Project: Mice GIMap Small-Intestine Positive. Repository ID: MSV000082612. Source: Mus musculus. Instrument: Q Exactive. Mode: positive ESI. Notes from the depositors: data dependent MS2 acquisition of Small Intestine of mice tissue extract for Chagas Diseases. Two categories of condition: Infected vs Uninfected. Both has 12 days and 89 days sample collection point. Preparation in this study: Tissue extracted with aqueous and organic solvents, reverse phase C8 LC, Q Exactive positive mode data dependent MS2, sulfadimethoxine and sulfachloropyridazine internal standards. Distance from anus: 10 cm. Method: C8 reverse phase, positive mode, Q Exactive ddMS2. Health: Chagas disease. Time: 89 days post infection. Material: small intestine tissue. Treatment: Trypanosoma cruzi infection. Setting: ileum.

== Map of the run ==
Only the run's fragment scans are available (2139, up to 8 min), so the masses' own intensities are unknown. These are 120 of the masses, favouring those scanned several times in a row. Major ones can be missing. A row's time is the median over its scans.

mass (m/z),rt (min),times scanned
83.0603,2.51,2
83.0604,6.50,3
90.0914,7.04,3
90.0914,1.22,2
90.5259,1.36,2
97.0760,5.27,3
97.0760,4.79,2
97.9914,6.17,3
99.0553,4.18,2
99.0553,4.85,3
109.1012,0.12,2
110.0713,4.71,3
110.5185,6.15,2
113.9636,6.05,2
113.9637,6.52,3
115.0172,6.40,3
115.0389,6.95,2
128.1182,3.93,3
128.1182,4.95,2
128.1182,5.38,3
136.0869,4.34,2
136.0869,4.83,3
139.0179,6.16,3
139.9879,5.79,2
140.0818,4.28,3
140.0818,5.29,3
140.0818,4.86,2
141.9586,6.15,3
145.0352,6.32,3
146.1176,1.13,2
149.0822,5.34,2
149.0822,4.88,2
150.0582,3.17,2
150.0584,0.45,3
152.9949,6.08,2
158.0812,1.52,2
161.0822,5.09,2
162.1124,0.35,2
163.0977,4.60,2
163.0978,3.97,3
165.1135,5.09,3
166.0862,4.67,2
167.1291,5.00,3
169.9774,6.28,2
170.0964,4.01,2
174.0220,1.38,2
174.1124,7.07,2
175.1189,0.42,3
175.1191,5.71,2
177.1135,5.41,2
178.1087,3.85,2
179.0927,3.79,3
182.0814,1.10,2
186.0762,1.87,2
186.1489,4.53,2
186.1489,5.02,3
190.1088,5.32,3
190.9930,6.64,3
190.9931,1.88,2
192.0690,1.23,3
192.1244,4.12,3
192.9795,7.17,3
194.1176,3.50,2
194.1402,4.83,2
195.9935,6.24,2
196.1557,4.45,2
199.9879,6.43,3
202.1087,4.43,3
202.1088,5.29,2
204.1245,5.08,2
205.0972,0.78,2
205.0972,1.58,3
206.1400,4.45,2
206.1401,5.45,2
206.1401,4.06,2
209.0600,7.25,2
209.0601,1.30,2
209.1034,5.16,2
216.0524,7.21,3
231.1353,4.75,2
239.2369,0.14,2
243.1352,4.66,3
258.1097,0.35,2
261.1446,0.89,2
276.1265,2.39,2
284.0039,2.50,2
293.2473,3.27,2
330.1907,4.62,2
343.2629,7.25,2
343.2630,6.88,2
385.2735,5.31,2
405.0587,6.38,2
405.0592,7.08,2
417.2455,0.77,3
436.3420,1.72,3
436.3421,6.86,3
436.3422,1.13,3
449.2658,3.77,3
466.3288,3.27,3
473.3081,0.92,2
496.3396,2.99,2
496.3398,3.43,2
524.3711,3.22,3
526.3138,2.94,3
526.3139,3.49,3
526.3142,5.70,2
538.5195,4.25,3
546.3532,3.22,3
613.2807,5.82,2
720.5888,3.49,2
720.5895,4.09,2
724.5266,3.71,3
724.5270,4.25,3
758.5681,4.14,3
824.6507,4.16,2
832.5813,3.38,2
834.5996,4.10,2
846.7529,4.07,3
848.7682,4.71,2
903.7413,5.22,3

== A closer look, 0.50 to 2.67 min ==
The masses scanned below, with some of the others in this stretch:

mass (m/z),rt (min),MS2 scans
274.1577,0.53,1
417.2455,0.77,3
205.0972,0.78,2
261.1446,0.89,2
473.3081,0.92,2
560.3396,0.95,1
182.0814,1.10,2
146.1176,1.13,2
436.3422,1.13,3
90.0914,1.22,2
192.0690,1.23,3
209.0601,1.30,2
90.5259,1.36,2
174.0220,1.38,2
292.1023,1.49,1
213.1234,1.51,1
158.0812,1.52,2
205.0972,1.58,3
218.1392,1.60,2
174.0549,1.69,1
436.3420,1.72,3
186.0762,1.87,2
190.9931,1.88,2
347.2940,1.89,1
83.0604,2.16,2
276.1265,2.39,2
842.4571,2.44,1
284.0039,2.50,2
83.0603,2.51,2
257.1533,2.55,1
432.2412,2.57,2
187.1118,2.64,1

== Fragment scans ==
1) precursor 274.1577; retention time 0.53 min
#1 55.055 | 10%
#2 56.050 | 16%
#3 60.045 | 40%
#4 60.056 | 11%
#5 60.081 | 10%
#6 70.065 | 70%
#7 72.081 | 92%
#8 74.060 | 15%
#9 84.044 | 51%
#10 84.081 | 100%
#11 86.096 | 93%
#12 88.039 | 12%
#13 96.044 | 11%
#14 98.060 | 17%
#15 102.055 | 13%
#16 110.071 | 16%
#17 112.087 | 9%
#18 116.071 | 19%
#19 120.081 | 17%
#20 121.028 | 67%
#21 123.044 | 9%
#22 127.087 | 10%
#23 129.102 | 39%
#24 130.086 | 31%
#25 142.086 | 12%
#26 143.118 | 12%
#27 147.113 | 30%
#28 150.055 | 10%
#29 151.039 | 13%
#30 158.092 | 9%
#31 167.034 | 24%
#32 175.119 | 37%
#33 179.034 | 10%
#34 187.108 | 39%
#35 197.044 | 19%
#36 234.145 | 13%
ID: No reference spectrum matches. Ranked ion formulas (unconfirmed): C12H24N3O2S+ 0.08. Low-mass fragments fit 158.092 C6H12N3O2+, 147.113 C6H15N2O2+, 143.118 C7H15N2O+, 142.086 C7H12NO2+, 130.086 C6H12NO2+, 129.102 C6H13N2O+, 127.087 C6H11N2O+, 120.081 C8H10N+, 116.071 C5H10NO2+, 112.087 C5H10N3+, 110.071 C5H8N3+, 102.055 C4H8NO2+, 98.060 C5H8NO+, 96.044 C5H6NO+, 88.039 C3H6NO2+, 86.096 C5H12N+, 84.081 C5H10N+, 84.044 C4H6NO+, 74.060 C3H8NO+, 72.081 C4H10N+, 70.065 C4H8N+, 60.081 C3H10N+, 60.045 C2H6NO+, 56.050 C3H6N+, 55.055 C4H7+. Often a marker: 120.081 (phenylalanine immonium), 110.071 (histidine immonium), 86.096 (leucine or isoleucine immonium); isomers are possible.

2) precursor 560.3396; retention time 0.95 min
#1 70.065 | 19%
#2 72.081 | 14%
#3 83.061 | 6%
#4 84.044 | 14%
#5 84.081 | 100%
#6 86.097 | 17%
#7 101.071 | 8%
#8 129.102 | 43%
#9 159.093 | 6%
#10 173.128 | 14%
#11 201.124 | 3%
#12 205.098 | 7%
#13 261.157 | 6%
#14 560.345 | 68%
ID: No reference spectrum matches. Formula: undetermined. Low-mass fragments fit 173.128 C8H17N2O2+, 129.102 C6H13N2O+, 101.071 C4H9N2O+, 86.097 C5H12N+, 84.081 C5H10N+, 84.044 C4H6NO+, 83.061 C4H7N2+, 72.081 C4H10N+, 70.065 C4H8N+. Often a marker: 86.097 (leucine or isoleucine immonium), 84.081 (lysine or pipecolate immonium), 70.065 (proline immonium); isomers are possible.

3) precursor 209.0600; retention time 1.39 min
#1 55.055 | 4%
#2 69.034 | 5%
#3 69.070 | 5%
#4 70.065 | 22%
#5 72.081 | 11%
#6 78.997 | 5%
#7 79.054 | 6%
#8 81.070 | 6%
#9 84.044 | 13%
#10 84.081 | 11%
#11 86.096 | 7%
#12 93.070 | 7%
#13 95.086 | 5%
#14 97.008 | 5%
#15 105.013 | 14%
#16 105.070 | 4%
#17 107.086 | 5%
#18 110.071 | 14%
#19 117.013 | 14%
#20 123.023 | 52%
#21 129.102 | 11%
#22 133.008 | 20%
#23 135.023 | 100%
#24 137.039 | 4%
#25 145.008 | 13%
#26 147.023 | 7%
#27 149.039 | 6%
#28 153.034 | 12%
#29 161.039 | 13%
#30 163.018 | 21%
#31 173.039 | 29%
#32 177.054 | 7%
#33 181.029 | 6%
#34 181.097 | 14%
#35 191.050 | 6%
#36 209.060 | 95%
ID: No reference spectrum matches. Formula: undetermined. Mass differences fit 2 H2O to 173.039, C2H6O to 163.018, SO3 to 129.102. Low-mass fragments fit 129.102 C6H13N2O+, 86.096 C5H12N+, 84.081 C5H10N+, 84.044 C4H6NO+, 72.081 C4H10N+, 70.065 C4H8N+. Often a marker: 70.065 (proline immonium); isomers are possible.

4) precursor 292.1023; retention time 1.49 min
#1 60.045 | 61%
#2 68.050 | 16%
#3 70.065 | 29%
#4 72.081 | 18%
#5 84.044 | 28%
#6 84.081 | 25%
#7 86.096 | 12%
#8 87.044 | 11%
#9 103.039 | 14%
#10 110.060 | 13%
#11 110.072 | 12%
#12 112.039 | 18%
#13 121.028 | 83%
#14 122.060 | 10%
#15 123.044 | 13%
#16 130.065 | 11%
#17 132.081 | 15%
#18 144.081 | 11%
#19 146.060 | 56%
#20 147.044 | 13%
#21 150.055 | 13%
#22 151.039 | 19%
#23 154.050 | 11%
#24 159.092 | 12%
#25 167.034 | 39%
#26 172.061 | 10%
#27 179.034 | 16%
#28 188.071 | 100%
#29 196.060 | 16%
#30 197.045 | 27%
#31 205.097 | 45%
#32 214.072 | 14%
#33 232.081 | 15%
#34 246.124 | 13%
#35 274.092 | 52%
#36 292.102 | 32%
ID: Composition C11H18NO8+; not identified further. Confidence 1.00.
Assigned peaks: 60.045 = C2H6NO+; 68.050 = C4H6N+; 70.065 = C4H8N+; 72.081 = C4H10N+; 84.044 = C4H6NO+; 84.081 = C5H10N+; 86.096 = C5H12N+; 87.044 = C4H7O2+; 103.039 = C4H7O3+; 110.060 = C6H8NO+; 112.039 = C5H6NO2+; 121.028 = C7H5O2+; 122.060 = C7H8NO+; 123.044 = C7H7O2+; 130.065 = C9H8N+; 132.081 = C9H10N+; 144.081 = C10H10N+; 146.060 = C9H8NO+; 147.044 = C9H7O2+; 150.055 = C8H8NO2+; 151.039 = C8H7O3+; 154.050 = C7H8NO3+; 167.034 = C8H7O4+; 172.061 = C7H10NO4+; 179.034 = C9H7O4+; 196.060 = C9H10NO4+; 197.045 = C9H9O5+; 214.072 = C9H12NO5+ (C2H6O3 lost); 232.081 = C9H14NO6+ (C2H4O2 lost); 274.092 = C11H16NO7+ (H2O lost); 292.102 = precursor

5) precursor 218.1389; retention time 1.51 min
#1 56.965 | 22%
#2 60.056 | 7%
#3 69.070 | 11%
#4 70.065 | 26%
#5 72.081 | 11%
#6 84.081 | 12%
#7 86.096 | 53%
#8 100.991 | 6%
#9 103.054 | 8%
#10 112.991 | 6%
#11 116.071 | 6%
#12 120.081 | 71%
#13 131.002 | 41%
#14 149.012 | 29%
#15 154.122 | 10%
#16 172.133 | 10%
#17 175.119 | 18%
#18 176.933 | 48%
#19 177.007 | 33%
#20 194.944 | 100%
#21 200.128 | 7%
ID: Ion formula probably C10H20NO4+. The call may need more than this one scan. Much of the strong signal is not assigned to this ion.

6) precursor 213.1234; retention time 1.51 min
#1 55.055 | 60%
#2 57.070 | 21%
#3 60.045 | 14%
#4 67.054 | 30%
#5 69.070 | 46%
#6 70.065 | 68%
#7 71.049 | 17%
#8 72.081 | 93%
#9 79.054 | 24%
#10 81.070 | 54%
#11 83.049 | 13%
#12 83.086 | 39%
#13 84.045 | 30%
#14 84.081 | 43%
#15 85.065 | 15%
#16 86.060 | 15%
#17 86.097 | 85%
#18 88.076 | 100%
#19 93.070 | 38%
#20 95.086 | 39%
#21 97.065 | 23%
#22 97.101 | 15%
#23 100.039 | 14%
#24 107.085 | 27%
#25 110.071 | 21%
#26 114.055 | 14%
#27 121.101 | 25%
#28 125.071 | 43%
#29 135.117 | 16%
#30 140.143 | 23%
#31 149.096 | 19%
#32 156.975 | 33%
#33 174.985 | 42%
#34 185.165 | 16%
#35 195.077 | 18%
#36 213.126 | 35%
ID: [M+H]+ of C10H16N2O3; best candidate, uncertain: Butabarbital, CCC(C)C1(CC)C(=O)N=C(O)NC1=O. Confidence 0.58.
Ranked candidates for C10H16N2O3 [M+H]+: Butabarbital, CCC(C)C1(CC)C(=O)N=C(O)NC1=O (0.58); none of these (0.42)
Assigned peaks: 55.055 = C4H7+; 57.070 = C4H9+; 60.045 = C2H6NO+; 67.054 = C5H7+; 69.070 = C5H9+; 70.065 = C4H8N+; 71.049 = C4H7O+; 72.081 = C4H10N+; 79.054 = C6H7+; 81.070 = C6H9+; 83.049 = C5H7O+; 83.086 = C6H11+; 84.045 = C4H6NO+; 84.081 = C5H10N+; 85.065 = C5H9O+; 86.060 = C4H8NO+; 86.097 = C5H12N+; 88.076 = C4H10NO+; 93.070 = C7H9+; 95.086 = C7H11+; 97.065 = C6H9O+; 97.101 = C7H13+; 100.039 = C4H6NO2+; 107.085 = C8H11+; 114.055 = C5H8NO2+ (C5H9NO lost); 121.101 = C9H13+ (CH4N2O3 lost); 125.071 = C6H9N2O+ (C4H8O2 lost); 213.126 = precursor

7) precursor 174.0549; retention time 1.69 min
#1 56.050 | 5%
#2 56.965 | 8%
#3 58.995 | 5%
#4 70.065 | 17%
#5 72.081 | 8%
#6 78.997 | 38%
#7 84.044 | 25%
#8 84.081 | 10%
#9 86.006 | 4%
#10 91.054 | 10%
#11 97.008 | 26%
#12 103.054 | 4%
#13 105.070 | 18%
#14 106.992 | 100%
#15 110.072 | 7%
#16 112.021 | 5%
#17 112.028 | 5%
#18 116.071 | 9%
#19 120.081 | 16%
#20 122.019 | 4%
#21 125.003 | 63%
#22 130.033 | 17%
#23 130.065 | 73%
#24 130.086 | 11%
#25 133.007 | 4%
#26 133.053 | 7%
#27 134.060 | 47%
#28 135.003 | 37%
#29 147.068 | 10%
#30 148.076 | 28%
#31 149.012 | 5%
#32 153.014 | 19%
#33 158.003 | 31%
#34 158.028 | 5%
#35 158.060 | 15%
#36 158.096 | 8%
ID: Ion formula probably C10H8NO2+. Another ion of the same compound would help confirm this. Much of the strong signal is not assigned to this ion.

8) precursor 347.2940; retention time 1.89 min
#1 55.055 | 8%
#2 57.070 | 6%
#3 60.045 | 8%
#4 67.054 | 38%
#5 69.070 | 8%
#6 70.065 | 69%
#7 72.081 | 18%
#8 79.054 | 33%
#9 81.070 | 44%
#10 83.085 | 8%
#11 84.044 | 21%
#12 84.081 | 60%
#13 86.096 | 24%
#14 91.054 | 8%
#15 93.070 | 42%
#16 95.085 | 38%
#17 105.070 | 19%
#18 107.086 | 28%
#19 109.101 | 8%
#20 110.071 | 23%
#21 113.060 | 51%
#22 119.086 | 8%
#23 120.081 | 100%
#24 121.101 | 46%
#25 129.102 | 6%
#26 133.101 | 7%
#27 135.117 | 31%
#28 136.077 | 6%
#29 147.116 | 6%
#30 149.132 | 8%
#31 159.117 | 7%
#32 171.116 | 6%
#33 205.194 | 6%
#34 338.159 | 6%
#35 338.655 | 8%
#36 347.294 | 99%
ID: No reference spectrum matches. Formula: undetermined. Low-mass fragments fit 159.117 C12H15+, 149.132 C11H17+, 135.117 C10H15+, 133.101 C10H13+, 129.102 C6H13N2O+, 121.101 C9H13+, 120.081 C8H10N+, 119.086 C9H11+, 113.060 C6H9O2+, 110.071 C5H8N3+, 109.101 C8H13+, 107.086 C8H11+, 105.070 C8H9+, 95.085 C7H11+, 93.070 C7H9+, 91.054 C7H7+, 86.096 C5H12N+, 84.081 C5H10N+, 84.044 C4H6NO+, 83.085 C6H11+, 81.070 C6H9+, 79.054 C6H7+, 72.081 C4H10N+, 70.065 C4H8N+, 69.070 C5H9+, 67.054 C5H7+, 60.045 C2H6NO+, 57.070 C4H9+, 55.055 C4H7+. Often a marker: 120.081 (phenylalanine immonium), 110.071 (histidine immonium), 86.096 (leucine or isoleucine immonium); isomers are possible.

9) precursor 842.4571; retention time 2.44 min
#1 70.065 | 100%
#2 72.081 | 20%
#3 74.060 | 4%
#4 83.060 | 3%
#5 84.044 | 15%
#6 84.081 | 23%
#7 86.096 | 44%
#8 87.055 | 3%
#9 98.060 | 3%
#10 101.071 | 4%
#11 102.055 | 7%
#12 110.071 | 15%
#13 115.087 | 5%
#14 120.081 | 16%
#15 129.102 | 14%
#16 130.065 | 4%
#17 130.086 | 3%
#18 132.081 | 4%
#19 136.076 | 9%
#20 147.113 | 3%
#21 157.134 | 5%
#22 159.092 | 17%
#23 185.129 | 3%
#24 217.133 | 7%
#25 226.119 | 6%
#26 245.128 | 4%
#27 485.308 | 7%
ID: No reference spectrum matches. Formula: undetermined. Low-mass fragments fit 159.092 C10H11N2+, 136.076 C8H10NO+, 129.102 C6H13N2O+, 120.081 C8H10N+, 110.071 C5H8N3+, 102.055 C4H8NO2+, 86.096 C5H12N+, 84.081 C5H10N+, 84.044 C4H6NO+, 72.081 C4H10N+, 70.065 C4H8N+. Often a marker: 159.092 (tryptophan immonium), 120.081 (phenylalanine immonium), 86.096 (leucine or isoleucine immonium); isomers are possible.

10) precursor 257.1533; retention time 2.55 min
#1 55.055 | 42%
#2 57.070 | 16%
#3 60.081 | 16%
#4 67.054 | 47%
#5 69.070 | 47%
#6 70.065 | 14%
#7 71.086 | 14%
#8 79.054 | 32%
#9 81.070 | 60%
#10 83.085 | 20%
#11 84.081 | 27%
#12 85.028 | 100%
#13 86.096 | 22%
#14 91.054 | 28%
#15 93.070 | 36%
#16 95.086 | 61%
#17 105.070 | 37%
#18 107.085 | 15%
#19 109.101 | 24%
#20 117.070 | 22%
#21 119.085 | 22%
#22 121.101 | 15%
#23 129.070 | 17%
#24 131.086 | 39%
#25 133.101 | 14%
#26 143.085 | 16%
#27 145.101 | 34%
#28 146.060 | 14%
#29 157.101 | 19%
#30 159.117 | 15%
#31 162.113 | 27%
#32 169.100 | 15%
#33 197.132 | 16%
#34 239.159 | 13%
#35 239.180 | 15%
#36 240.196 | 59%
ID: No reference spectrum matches. Formula: undetermined. Mass differences fit C2H4O2 to 197.132. Low-mass fragments fit 159.117 C12H15+, 157.101 C12H13+, 145.101 C11H13+, 143.085 C11H11+, 133.101 C10H13+, 131.086 C10H11+, 129.070 C10H9+, 121.101 C9H13+, 119.085 C9H11+, 117.070 C9H9+, 109.101 C8H13+, 107.085 C8H11+, 105.070 C8H9+, 95.086 C7H11+, 93.070 C7H9+, 91.054 C7H7+, 86.096 C5H12N+, 85.028 C4H5O2+, 84.081 C5H10N+, 83.085 C6H11+, 81.070 C6H9+, 79.054 C6H7+, 71.086 C5H11+, 70.065 C4H8N+, 69.070 C5H9+, 67.054 C5H7+, 60.081 C3H10N+, 57.070 C4H9+, 55.055 C4H7+. Often a marker: 91.054 (benzyl or tropylium), 86.096 (leucine or isoleucine immonium), 85.028 (the acylcarnitine marker); isomers are possible.

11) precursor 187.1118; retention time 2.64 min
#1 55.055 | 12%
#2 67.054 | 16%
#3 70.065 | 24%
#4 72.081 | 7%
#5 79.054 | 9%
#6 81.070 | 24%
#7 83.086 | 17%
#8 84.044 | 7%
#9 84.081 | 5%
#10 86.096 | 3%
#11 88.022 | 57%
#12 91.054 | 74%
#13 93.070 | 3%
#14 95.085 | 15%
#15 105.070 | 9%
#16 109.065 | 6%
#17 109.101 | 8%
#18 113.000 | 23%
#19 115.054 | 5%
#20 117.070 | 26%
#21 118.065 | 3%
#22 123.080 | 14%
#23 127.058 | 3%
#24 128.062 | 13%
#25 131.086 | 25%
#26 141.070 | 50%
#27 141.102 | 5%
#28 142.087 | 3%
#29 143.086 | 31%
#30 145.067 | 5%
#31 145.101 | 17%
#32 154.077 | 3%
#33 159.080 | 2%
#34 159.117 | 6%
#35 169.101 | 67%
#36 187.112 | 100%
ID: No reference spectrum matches. Formula: undetermined. Mass differences fit H2O to 169.101, C2H2O to 145.101, C2H6O to 141.070. Low-mass fragments fit 169.101 C13H13+, 159.117 C12H15+, 145.101 C11H13+, 143.086 C11H11+, 141.070 C11H9+, 131.086 C10H11+, 117.070 C9H9+, 115.054 C9H7+, 109.101 C8H13+, 109.065 C7H9O+, 105.070 C8H9+, 95.085 C7H11+, 91.054 C7H7+, 81.070 C6H9+, 79.054 C6H7+, 67.054 C5H7+, 55.055 C4H7+. Often a marker: 91.054 (benzyl or tropylium); isomers are possible.

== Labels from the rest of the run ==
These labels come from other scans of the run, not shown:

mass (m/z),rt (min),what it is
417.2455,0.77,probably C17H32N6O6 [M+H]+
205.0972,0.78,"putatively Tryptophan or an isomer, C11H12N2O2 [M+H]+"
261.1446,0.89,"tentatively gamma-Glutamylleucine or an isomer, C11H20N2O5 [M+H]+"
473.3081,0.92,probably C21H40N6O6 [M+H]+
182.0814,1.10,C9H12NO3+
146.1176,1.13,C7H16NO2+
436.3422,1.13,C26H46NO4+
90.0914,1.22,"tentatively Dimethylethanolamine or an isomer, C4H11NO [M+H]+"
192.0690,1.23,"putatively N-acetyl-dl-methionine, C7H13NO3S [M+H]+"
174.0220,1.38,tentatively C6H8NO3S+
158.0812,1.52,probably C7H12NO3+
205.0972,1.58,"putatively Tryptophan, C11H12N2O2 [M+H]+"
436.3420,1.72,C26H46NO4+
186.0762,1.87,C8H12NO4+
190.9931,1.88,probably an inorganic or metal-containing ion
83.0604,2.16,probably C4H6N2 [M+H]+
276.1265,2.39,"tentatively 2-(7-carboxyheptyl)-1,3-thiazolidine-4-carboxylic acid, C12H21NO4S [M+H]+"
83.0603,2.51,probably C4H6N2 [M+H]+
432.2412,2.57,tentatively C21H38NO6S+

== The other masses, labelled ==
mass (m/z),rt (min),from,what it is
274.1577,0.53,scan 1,unknown
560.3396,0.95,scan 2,unknown
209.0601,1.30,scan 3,unknown
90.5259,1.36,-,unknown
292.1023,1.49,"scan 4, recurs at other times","C11H18NO8+ (perhaps background, or a peak's tail)"
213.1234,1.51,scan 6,"tentatively Butabarbital, C10H16N2O3 [M+H]+"
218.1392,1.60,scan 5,tentatively C10H20NO4+ (the spectrum may be mixed)
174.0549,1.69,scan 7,tentatively C10H8NO2+ (the spectrum may be mixed)
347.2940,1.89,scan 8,unknown
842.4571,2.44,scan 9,unknown
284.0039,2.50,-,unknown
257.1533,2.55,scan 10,unknown
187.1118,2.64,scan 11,unknown